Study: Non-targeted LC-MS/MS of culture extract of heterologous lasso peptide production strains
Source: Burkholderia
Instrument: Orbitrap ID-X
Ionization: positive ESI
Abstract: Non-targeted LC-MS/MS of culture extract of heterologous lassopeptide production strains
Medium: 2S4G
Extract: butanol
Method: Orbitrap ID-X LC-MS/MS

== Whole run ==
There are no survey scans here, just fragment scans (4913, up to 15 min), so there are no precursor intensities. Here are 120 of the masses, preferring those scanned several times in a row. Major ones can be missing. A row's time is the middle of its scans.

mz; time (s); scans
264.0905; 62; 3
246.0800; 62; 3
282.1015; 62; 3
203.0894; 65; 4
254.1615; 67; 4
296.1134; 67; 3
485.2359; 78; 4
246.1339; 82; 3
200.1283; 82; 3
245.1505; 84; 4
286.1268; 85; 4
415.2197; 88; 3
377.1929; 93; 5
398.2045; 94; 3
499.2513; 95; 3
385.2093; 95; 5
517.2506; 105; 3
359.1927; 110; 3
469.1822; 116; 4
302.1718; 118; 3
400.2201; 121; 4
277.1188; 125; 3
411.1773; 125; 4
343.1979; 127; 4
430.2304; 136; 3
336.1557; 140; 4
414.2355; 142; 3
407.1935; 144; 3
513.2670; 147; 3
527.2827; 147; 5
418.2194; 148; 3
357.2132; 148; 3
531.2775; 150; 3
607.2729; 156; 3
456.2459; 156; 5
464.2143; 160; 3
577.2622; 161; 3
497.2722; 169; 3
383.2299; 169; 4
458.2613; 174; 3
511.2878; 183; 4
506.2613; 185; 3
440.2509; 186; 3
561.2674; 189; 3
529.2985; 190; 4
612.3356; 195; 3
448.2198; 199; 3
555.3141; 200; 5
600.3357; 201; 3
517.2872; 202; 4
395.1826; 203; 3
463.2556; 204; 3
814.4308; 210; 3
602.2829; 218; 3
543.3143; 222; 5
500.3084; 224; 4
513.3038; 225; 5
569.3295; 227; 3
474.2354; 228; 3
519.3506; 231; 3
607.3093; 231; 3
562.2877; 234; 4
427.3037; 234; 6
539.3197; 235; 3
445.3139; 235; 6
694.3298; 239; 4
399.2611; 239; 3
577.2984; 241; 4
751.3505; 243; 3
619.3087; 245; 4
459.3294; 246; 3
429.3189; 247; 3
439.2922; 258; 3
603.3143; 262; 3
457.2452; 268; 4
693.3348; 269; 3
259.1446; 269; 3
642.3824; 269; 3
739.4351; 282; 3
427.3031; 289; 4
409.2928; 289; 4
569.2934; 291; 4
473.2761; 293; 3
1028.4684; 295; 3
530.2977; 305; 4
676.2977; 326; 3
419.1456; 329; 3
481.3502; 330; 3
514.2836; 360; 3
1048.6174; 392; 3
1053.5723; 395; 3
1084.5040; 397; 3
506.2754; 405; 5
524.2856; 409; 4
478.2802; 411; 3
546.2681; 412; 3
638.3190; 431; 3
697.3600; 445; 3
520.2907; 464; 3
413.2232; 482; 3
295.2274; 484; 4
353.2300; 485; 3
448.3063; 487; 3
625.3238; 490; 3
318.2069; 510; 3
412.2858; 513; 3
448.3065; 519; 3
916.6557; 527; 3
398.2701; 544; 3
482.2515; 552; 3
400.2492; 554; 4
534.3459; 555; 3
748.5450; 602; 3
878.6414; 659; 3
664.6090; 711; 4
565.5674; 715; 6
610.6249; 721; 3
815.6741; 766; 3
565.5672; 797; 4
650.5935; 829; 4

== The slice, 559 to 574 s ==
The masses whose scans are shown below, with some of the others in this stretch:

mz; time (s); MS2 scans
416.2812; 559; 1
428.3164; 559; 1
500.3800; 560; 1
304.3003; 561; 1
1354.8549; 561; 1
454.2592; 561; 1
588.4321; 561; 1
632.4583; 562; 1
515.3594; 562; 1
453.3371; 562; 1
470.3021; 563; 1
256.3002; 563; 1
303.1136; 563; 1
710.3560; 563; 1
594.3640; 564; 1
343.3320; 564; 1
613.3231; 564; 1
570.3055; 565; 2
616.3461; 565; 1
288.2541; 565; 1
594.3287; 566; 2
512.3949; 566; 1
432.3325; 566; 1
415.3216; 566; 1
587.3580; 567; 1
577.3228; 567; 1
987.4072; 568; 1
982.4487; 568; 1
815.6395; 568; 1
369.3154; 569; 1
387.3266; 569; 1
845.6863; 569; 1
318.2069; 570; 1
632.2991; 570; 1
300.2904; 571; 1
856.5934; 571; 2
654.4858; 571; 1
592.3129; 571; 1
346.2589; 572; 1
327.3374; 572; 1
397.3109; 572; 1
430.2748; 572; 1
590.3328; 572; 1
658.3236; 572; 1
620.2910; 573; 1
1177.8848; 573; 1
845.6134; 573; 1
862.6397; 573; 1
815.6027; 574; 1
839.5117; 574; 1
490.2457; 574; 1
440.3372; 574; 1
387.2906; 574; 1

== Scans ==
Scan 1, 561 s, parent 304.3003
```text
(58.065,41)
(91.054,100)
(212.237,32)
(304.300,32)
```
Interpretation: [M]+ of C21H38N: Benzododecinium, CCCCCCCCCCCC[N+](C)(C)Cc1ccccc1, or an isomer much like it. Estimated probability 0.97. Class: Benzene and substituted derivatives.
Peak formulas, by exact mass:
- 304.300 = precursor
- 212.237 = C14H30N+ loss of C7H8
- 91.054 = C7H7+
- 58.065 = C3H8N+

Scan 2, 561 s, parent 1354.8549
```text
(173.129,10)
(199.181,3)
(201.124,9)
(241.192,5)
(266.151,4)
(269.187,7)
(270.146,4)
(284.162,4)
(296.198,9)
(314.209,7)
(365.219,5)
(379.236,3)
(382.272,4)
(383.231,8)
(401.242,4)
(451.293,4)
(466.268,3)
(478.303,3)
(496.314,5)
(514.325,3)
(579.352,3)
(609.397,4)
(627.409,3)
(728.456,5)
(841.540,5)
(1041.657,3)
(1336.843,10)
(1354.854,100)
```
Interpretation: Mass differences fit H2O to 1336.843. Fragments with one fitting formula: 173.129 C8H17N2O2+.

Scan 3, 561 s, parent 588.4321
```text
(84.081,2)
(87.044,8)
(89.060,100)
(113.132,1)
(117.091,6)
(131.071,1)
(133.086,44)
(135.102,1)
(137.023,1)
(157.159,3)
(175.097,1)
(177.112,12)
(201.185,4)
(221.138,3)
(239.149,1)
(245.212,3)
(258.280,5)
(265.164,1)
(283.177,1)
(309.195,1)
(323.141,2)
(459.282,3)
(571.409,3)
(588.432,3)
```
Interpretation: Ion C28H62NO11+, likely [M+NH4]+ of C28H58O11; structure open. Estimated probability 0.96. Class: Organooxygen compounds.
Peak formulas, by exact mass:
- 588.432 = precursor
- 258.280 = C16H36NO+
- 177.112 = C8H17O4+
- 133.086 = C6H13O3+
- 117.091 = C6H13O2+
- 89.060 = C4H9O2+
- 87.044 = C4H7O2+
Candidates for C28H58O11 [M+NH4]+, with the chance of each:
- CCCCCCCCOCCOCCOCCOCCOCCOCCOCCOCCOCCOCCO (0.35)
- CCCCC(CC)COCCOCCOCCOCCOCCOCCOCCOCCOCCOCCO (0.07)
- other (0.58)

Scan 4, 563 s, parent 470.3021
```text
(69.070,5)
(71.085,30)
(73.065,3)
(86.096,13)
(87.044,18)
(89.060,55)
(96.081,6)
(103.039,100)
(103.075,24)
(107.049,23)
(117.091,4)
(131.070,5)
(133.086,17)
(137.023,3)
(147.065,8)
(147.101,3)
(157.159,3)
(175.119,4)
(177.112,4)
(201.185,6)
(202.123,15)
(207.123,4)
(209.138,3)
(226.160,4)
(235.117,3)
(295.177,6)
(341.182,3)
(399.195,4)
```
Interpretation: Fragments with one fitting formula: 147.065 C6H11O4+, 133.086 C6H13O3+, 131.070 C6H11O3+, 107.049 C7H7O+, 103.075 C5H11O2+, 103.039 C4H7O3+, 96.081 C6H10N+, 89.060 C4H9O2+, 87.044 C4H7O2+, 86.096 C5H12N+, 71.085 C5H11+, 69.070 C5H9+.

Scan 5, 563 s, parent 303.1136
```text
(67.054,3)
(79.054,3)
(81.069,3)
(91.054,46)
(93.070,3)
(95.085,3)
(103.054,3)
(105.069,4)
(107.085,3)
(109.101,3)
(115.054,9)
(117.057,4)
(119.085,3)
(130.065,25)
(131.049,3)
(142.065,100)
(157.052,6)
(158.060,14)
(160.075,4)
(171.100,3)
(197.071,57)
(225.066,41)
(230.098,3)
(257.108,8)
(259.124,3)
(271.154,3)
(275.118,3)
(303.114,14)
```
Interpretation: Ion C19H15N2O2+, likely [M+H]+ of C19H14N2O2; structure open. Estimated probability 0.83.
Peak formulas, by exact mass:
- 303.114 = precursor
- 257.108 = C18H13N2+ loss of CH2O2
- 225.066 = C13H9N2O2+ loss of C6H6
- 197.071 = C12H9N2O+
- 158.060 = C10H8NO+
- 142.065 = C10H8N+
- 130.065 = C9H8N+
- 115.054 = C9H7+
- 105.069 = C8H9+
- 91.054 = C7H7+

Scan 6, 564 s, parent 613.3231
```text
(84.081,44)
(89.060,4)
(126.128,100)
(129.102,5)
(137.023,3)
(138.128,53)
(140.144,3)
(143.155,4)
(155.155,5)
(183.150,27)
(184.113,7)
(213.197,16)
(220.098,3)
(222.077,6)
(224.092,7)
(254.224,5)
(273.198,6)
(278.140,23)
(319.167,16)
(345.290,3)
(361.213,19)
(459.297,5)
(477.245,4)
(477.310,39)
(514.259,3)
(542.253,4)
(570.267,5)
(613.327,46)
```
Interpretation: Fragments with one fitting formula: 155.155 C9H19N2+, 138.128 C9H16N+, 126.128 C8H16N+, 84.081 C5H10N+.

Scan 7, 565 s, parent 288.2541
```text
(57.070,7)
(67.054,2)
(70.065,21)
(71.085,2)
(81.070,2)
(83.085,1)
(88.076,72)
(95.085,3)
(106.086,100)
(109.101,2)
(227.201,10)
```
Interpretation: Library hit: Lauryl diethanolamide; C16H33NO3; [M+H]+; CCCCCCCCCCCC(=O)N(CCO)CCO. Chain, branch and double-bond positions are not determined. Class: Fatty Acyls.
Peak formulas, by exact mass:
- 227.201 = C14H27O2+ loss of C2H7NO
- 109.101 = C8H13+
- 106.086 = C4H12NO2+
- 95.085 = C7H11+
- 88.076 = C4H10NO+
- 83.085 = C6H11+
- 81.070 = C6H9+
- 71.085 = C5H11+
- 70.065 = C4H8N+
- 67.054 = C5H7+
- 57.070 = C4H9+

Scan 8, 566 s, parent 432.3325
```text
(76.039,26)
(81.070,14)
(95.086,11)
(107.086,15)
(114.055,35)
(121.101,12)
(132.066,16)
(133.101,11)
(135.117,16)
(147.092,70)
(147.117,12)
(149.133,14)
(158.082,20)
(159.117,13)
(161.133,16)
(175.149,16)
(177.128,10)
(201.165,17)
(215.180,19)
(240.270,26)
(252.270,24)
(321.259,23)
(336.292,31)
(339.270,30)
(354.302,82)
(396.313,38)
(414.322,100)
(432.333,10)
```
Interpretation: Best ion formula, uncertain: C23H46NO6+. Estimated probability 0.63.
Peak formulas, by exact mass:
- 432.333 = precursor
- 414.322 = C23H44NO5+ loss of H2O
- 215.180 = C16H23+
- 201.165 = C15H21+
- 177.128 = C12H17O+
- 175.149 = C13H19+
- 161.133 = C12H17+
- 159.117 = C12H15+
- 158.082 = C7H12NO3+
- 149.133 = C11H17+
- 147.117 = C11H15+
- 135.117 = C10H15+
- 133.101 = C10H13+
- 132.066 = C5H10NO3+
- 121.101 = C9H13+
- 114.055 = C5H8NO2+
- 107.086 = C8H11+
- 95.086 = C7H11+
- 81.070 = C6H9+
- 76.039 = C2H6NO2+

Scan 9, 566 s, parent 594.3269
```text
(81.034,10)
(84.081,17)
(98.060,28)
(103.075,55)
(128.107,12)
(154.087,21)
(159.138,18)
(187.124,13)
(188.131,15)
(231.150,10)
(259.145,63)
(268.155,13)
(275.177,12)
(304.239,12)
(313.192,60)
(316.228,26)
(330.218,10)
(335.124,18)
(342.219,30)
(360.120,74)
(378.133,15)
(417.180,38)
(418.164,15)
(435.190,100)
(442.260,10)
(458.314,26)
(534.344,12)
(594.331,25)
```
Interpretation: Fragments with one fitting formula: 159.138 C9H19O2+, 154.087 C8H12NO2+, 128.107 C7H14NO+, 103.075 C5H11O2+, 98.060 C5H8NO+, 84.081 C5H10N+, 81.034 C5H5O+.

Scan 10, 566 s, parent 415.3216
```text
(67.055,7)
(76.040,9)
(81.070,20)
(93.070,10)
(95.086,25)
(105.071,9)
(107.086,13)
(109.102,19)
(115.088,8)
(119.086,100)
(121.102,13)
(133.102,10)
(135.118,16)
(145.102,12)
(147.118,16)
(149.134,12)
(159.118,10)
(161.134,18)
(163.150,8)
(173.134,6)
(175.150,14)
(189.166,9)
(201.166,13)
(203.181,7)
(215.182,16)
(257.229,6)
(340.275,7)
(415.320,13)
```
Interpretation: Fragments with one fitting formula: 95.086 C7H11+, 93.070 C7H9+, 81.070 C6H9+, 76.040 C2H6NO2+, 67.055 C5H7+.

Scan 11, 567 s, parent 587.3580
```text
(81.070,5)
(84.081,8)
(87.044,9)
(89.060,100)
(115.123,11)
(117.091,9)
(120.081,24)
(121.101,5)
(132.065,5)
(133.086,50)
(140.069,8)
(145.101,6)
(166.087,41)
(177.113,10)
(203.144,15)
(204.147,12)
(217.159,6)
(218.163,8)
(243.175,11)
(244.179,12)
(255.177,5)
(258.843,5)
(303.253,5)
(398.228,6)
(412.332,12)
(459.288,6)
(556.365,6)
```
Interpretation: Fragments with one fitting formula: 166.087 C9H12NO2+, 145.101 C11H13+, 133.086 C6H13O3+, 120.081 C8H10N+, 117.091 C6H13O2+, 115.123 C6H15N2+, 89.060 C4H9O2+, 87.044 C4H7O2+, 84.081 C5H10N+, 81.070 C6H9+.

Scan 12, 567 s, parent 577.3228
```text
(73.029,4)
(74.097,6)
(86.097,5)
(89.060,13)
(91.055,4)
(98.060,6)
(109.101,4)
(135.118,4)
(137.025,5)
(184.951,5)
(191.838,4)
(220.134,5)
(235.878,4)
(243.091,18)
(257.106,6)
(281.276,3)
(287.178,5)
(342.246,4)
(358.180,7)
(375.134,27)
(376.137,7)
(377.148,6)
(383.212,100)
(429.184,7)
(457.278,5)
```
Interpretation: Fragments with one fitting formula: 98.060 C5H8NO+, 89.060 C4H9O2+, 86.097 C5H12N+, 74.097 C4H12N+.

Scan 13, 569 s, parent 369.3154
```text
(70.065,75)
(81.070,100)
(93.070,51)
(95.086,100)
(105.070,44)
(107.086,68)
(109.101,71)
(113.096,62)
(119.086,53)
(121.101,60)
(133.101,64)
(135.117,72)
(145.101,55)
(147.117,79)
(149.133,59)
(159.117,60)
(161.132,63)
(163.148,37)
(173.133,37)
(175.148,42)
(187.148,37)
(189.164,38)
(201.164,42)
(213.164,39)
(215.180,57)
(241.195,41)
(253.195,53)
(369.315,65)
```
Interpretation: Fragments with one fitting formula: 173.133 C13H17+, 163.148 C12H19+, 161.132 C12H17+, 159.117 C12H15+, 149.133 C11H17+, 147.117 C11H15+, 145.101 C11H13+, 135.117 C10H15+, 133.101 C10H13+, 121.101 C9H13+, 119.086 C9H11+, 113.096 C7H13O+, 109.101 C8H13+, 107.086 C8H11+, 105.070 C8H9+, 95.086 C7H11+, 93.070 C7H9+, 81.070 C6H9+, 70.065 C4H8N+.

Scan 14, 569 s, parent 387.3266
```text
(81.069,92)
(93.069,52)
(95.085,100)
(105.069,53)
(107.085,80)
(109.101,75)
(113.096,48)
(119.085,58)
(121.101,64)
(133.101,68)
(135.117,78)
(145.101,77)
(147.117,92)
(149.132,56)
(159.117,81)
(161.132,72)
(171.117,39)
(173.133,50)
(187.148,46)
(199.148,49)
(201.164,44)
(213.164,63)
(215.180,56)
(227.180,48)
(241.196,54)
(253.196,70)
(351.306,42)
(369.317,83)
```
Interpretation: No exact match. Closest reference: 22R-hydroxycholesterol (LMST01010086), CC(C)CCC(O)C(C)C1CCC2C3CC=C4CC(O)CCC4(C)C3CCC12C ([M+H-H2O]+ 385.3465), shifted by +1.9793 (+O -CH2). 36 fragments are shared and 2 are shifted. That gives C26H43O2+. The link is tentative.
Peak formulas, by exact mass:
- 241.196 = C18H25+
- 227.180 = C17H23+
- 215.180 = C16H23+
- 213.164 = C16H21+
- 201.164 = C15H21+
- 199.148 = C15H19+
- 187.148 = C14H19+
- 173.133 = C13H17+
- 171.117 = C13H15+
- 161.132 = C12H17+
- 159.117 = C12H15+
- 149.132 = C11H17+
- 147.117 = C11H15+
- 145.101 = C11H13+
- 135.117 = C10H15+
- 133.101 = C10H13+
- 121.101 = C9H13+
- 119.085 = C9H11+
- 113.096 = C7H13O+
- 109.101 = C8H13+
- 107.085 = C8H11+
- 105.069 = C8H9+
- 95.085 = C7H11+
- 93.069 = C7H9+
- 81.069 = C6H9+

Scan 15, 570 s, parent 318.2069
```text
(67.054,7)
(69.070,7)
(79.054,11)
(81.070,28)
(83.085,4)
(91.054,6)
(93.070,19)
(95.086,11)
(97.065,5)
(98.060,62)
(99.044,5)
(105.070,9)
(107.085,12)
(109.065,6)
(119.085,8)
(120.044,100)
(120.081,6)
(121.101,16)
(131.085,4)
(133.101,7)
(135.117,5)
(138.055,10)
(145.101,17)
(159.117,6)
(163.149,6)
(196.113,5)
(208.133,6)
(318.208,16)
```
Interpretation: Ion formula C19H28NO3+; adduct and structure open. Estimated probability 0.99.
Peak formulas, by exact mass:
- 318.208 = precursor
- 208.133 = C12H18NO2+
- 163.149 = C12H19+
- 159.117 = C12H15+
- 145.101 = C11H13+
- 138.055 = C7H8NO2+
- 135.117 = C10H15+
- 133.101 = C10H13+
- 131.085 = C10H11+
- 121.101 = C9H13+
- 120.081 = C8H10N+
- 120.044 = C7H6NO+
- 119.085 = C9H11+
- 109.065 = C7H9O+
- 107.085 = C8H11+
- 105.070 = C8H9+
- 99.044 = C5H7O2+
- 98.060 = C5H8NO+
- 97.065 = C6H9O+
- 95.086 = C7H11+
- 93.070 = C7H9+
- 91.054 = C7H7+
- 83.085 = C6H11+
- 81.070 = C6H9+
- 79.054 = C6H7+
- 69.070 = C5H9+
- 67.054 = C5H7+

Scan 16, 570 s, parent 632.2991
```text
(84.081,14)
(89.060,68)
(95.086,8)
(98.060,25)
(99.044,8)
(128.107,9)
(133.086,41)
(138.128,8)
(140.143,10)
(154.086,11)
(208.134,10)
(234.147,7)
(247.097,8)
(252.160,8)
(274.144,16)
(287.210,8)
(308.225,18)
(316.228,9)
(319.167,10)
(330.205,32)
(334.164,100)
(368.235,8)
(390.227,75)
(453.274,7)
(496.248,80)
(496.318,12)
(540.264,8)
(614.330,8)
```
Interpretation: Fragments with one fitting formula: 154.086 C8H12NO2+, 140.143 C9H18N+, 138.128 C9H16N+, 133.086 C6H13O3+, 128.107 C7H14NO+, 99.044 C5H7O2+, 98.060 C5H8NO+, 95.086 C7H11+, 89.060 C4H9O2+, 84.081 C5H10N+.

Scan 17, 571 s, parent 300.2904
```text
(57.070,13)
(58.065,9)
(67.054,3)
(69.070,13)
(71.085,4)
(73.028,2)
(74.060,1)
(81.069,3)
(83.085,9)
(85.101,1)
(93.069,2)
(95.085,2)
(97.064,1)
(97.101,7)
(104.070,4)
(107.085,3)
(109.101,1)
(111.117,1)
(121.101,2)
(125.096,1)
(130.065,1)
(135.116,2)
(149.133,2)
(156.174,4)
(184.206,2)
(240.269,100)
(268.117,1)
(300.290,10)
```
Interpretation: Ion C18H38NO2+, likely [M+H]+ of C18H37NO2; structure open. Estimated probability 0.97.
Peak formulas, by exact mass:
- 300.290 = precursor
- 240.269 = C16H34N+ loss of C2H4O2
- 97.101 = C7H13+
- 83.085 = C6H11+
- 71.085 = C5H11+
- 69.070 = C5H9+
- 58.065 = C3H8N+
- 57.070 = C4H9+

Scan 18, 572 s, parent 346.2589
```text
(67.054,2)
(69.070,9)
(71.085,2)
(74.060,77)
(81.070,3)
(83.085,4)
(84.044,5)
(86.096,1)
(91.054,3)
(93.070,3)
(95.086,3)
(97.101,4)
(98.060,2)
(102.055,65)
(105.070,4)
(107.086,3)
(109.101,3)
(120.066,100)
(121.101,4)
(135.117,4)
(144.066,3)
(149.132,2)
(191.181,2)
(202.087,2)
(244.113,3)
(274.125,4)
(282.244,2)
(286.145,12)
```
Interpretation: Ion C18H36NO5+, likely [M+H]+ of C18H35NO5; structure open. Estimated probability 0.99. Class: Carboxylic acids and derivatives.
Peak formulas, by exact mass:
- 120.066 = C4H10NO3+
- 105.070 = C8H9+
- 102.055 = C4H8NO2+
- 84.044 = C4H6NO+
- 83.085 = C6H11+
- 74.060 = C3H8NO+
- 69.070 = C5H9+

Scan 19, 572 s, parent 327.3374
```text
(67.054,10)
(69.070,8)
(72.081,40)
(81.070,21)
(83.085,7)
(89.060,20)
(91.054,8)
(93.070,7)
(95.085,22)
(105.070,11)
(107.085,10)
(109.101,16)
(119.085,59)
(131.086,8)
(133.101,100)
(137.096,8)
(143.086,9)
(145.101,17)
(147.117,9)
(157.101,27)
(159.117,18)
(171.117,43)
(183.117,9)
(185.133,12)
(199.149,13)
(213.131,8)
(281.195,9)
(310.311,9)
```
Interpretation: Ion C20H43N2O+, likely [M+H]+ of C20H42N2O; structure open. Estimated probability 0.96. Class: Fatty Acyls.
Peak formulas, by exact mass:
- 310.311 = C20H40NO+ loss of NH3
- 147.117 = C11H15+
- 137.096 = C9H13O+
- 133.101 = C10H13+
- 119.085 = C9H11+
- 109.101 = C8H13+
- 107.085 = C8H11+
- 105.070 = C8H9+
- 95.085 = C7H11+
- 93.070 = C7H9+
- 91.054 = C7H7+
- 83.085 = C6H11+
- 81.070 = C6H9+
- 72.081 = C4H10N+
- 69.070 = C5H9+
- 67.054 = C5H7+
Candidates for C20H42N2O [M+H]+, with the chance of each:
- palmitoylputrescine, CCCCCCCCCCCCCCCC(=O)NCCCCN (0.13)
- other (0.87)

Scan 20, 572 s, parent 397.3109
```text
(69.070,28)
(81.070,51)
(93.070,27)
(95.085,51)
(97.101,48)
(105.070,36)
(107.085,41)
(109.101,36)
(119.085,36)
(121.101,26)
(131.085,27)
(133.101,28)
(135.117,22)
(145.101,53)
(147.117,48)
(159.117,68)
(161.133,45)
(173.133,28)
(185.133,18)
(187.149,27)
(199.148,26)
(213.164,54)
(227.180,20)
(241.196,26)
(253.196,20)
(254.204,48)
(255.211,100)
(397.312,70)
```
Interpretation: Ion formula C27H41O2+; adduct and structure open. Estimated probability 1.00. Class: Steroids and steroid derivatives.
Peak formulas, by exact mass:
- 397.312 = precursor
- 255.211 = C19H27+
- 254.204 = C19H26+•
- 253.196 = C19H25+
- 241.196 = C18H25+
- 227.180 = C17H23+
- 213.164 = C16H21+
- 199.148 = C15H19+
- 187.149 = C14H19+
- 185.133 = C14H17+
- 173.133 = C13H17+
- 161.133 = C12H17+
- 159.117 = C12H15+
- 147.117 = C11H15+
- 145.101 = C11H13+
- 135.117 = C10H15+
- 133.101 = C10H13+
- 131.085 = C10H11+
- 121.101 = C9H13+
- 119.085 = C9H11+
- 109.101 = C8H13+
- 107.085 = C8H11+
- 105.070 = C8H9+
- 97.101 = C7H13+
- 95.085 = C7H11+
- 93.070 = C7H9+
- 81.070 = C6H9+
- 69.070 = C5H9+

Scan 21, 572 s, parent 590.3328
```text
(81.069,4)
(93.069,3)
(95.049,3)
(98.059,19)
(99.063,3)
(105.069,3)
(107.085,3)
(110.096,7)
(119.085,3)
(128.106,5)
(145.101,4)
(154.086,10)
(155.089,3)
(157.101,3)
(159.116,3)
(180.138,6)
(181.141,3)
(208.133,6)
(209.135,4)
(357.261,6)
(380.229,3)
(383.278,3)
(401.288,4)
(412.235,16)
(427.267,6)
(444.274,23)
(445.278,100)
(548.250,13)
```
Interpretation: Best ion formula, uncertain: C32H48NO9+.

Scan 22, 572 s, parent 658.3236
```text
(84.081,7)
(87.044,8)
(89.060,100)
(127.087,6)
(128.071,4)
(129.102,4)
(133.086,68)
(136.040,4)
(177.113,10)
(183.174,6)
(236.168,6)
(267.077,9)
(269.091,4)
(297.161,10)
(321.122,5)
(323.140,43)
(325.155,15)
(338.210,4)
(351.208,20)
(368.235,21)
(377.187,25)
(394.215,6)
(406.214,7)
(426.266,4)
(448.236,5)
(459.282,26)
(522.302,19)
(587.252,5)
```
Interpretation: Fragments with one fitting formula: 133.086 C6H13O3+, 127.087 C6H11N2O+, 89.060 C4H9O2+, 87.044 C4H7O2+, 84.081 C5H10N+.

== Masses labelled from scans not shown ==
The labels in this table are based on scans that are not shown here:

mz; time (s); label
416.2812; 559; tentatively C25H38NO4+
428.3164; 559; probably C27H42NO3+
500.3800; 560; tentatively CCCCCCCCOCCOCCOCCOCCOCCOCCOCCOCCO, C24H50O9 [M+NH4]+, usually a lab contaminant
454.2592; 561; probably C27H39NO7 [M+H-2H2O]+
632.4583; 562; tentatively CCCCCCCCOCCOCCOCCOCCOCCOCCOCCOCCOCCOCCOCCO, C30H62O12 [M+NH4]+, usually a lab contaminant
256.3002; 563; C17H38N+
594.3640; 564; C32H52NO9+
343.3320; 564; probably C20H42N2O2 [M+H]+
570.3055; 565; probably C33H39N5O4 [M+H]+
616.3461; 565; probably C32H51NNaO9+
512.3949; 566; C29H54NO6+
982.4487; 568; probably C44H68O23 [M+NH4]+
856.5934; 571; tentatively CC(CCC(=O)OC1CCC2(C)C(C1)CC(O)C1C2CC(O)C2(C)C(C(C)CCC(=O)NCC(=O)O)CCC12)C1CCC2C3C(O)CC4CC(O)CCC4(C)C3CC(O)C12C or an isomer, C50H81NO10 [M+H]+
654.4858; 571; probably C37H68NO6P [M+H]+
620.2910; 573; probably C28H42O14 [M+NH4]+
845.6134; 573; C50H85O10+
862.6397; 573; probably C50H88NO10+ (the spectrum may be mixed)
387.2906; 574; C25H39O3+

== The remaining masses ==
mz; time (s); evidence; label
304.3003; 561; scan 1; Benzododecinium or an isomer, C21H38N [M]+, usually a lab contaminant
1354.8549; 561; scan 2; unknown
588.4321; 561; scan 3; probably C28H58O11 [M+NH4]+
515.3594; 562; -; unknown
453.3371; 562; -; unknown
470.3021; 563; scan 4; unknown
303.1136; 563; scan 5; probably C19H14N2O2 [M+H]+
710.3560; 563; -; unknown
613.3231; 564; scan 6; unknown
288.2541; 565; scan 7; putatively Lauryl diethanolamide or an isomer, C16H33NO3 [M+H]+, usually a lab contaminant
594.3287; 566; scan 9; unknown
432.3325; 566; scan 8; tentatively C23H46NO6+
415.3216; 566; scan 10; unknown
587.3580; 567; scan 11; unknown
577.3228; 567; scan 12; unknown
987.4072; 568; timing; probably [M+Na]+ of the molecule that gives 982.4487 (C44H68O23)
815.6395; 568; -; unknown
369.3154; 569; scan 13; unknown
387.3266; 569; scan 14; C26H43O2+
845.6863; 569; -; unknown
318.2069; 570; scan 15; C19H28NO3+
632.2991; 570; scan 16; unknown
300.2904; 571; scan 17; probably C18H37NO2 [M+H]+
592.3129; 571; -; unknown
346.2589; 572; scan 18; probably C18H35NO5 [M+H]+
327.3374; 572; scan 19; probably C20H42N2O [M+H]+
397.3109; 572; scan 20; C27H41O2+
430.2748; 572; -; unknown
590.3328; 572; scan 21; tentatively C32H48NO9+
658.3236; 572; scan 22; unknown
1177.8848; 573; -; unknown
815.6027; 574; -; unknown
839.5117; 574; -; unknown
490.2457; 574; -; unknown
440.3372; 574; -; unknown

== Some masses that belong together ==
- At 568 s, 2 masses probably come from one molecule, C44H68O23: 982.4487 [M+NH4]+ and 987.4072 [M+Na]+.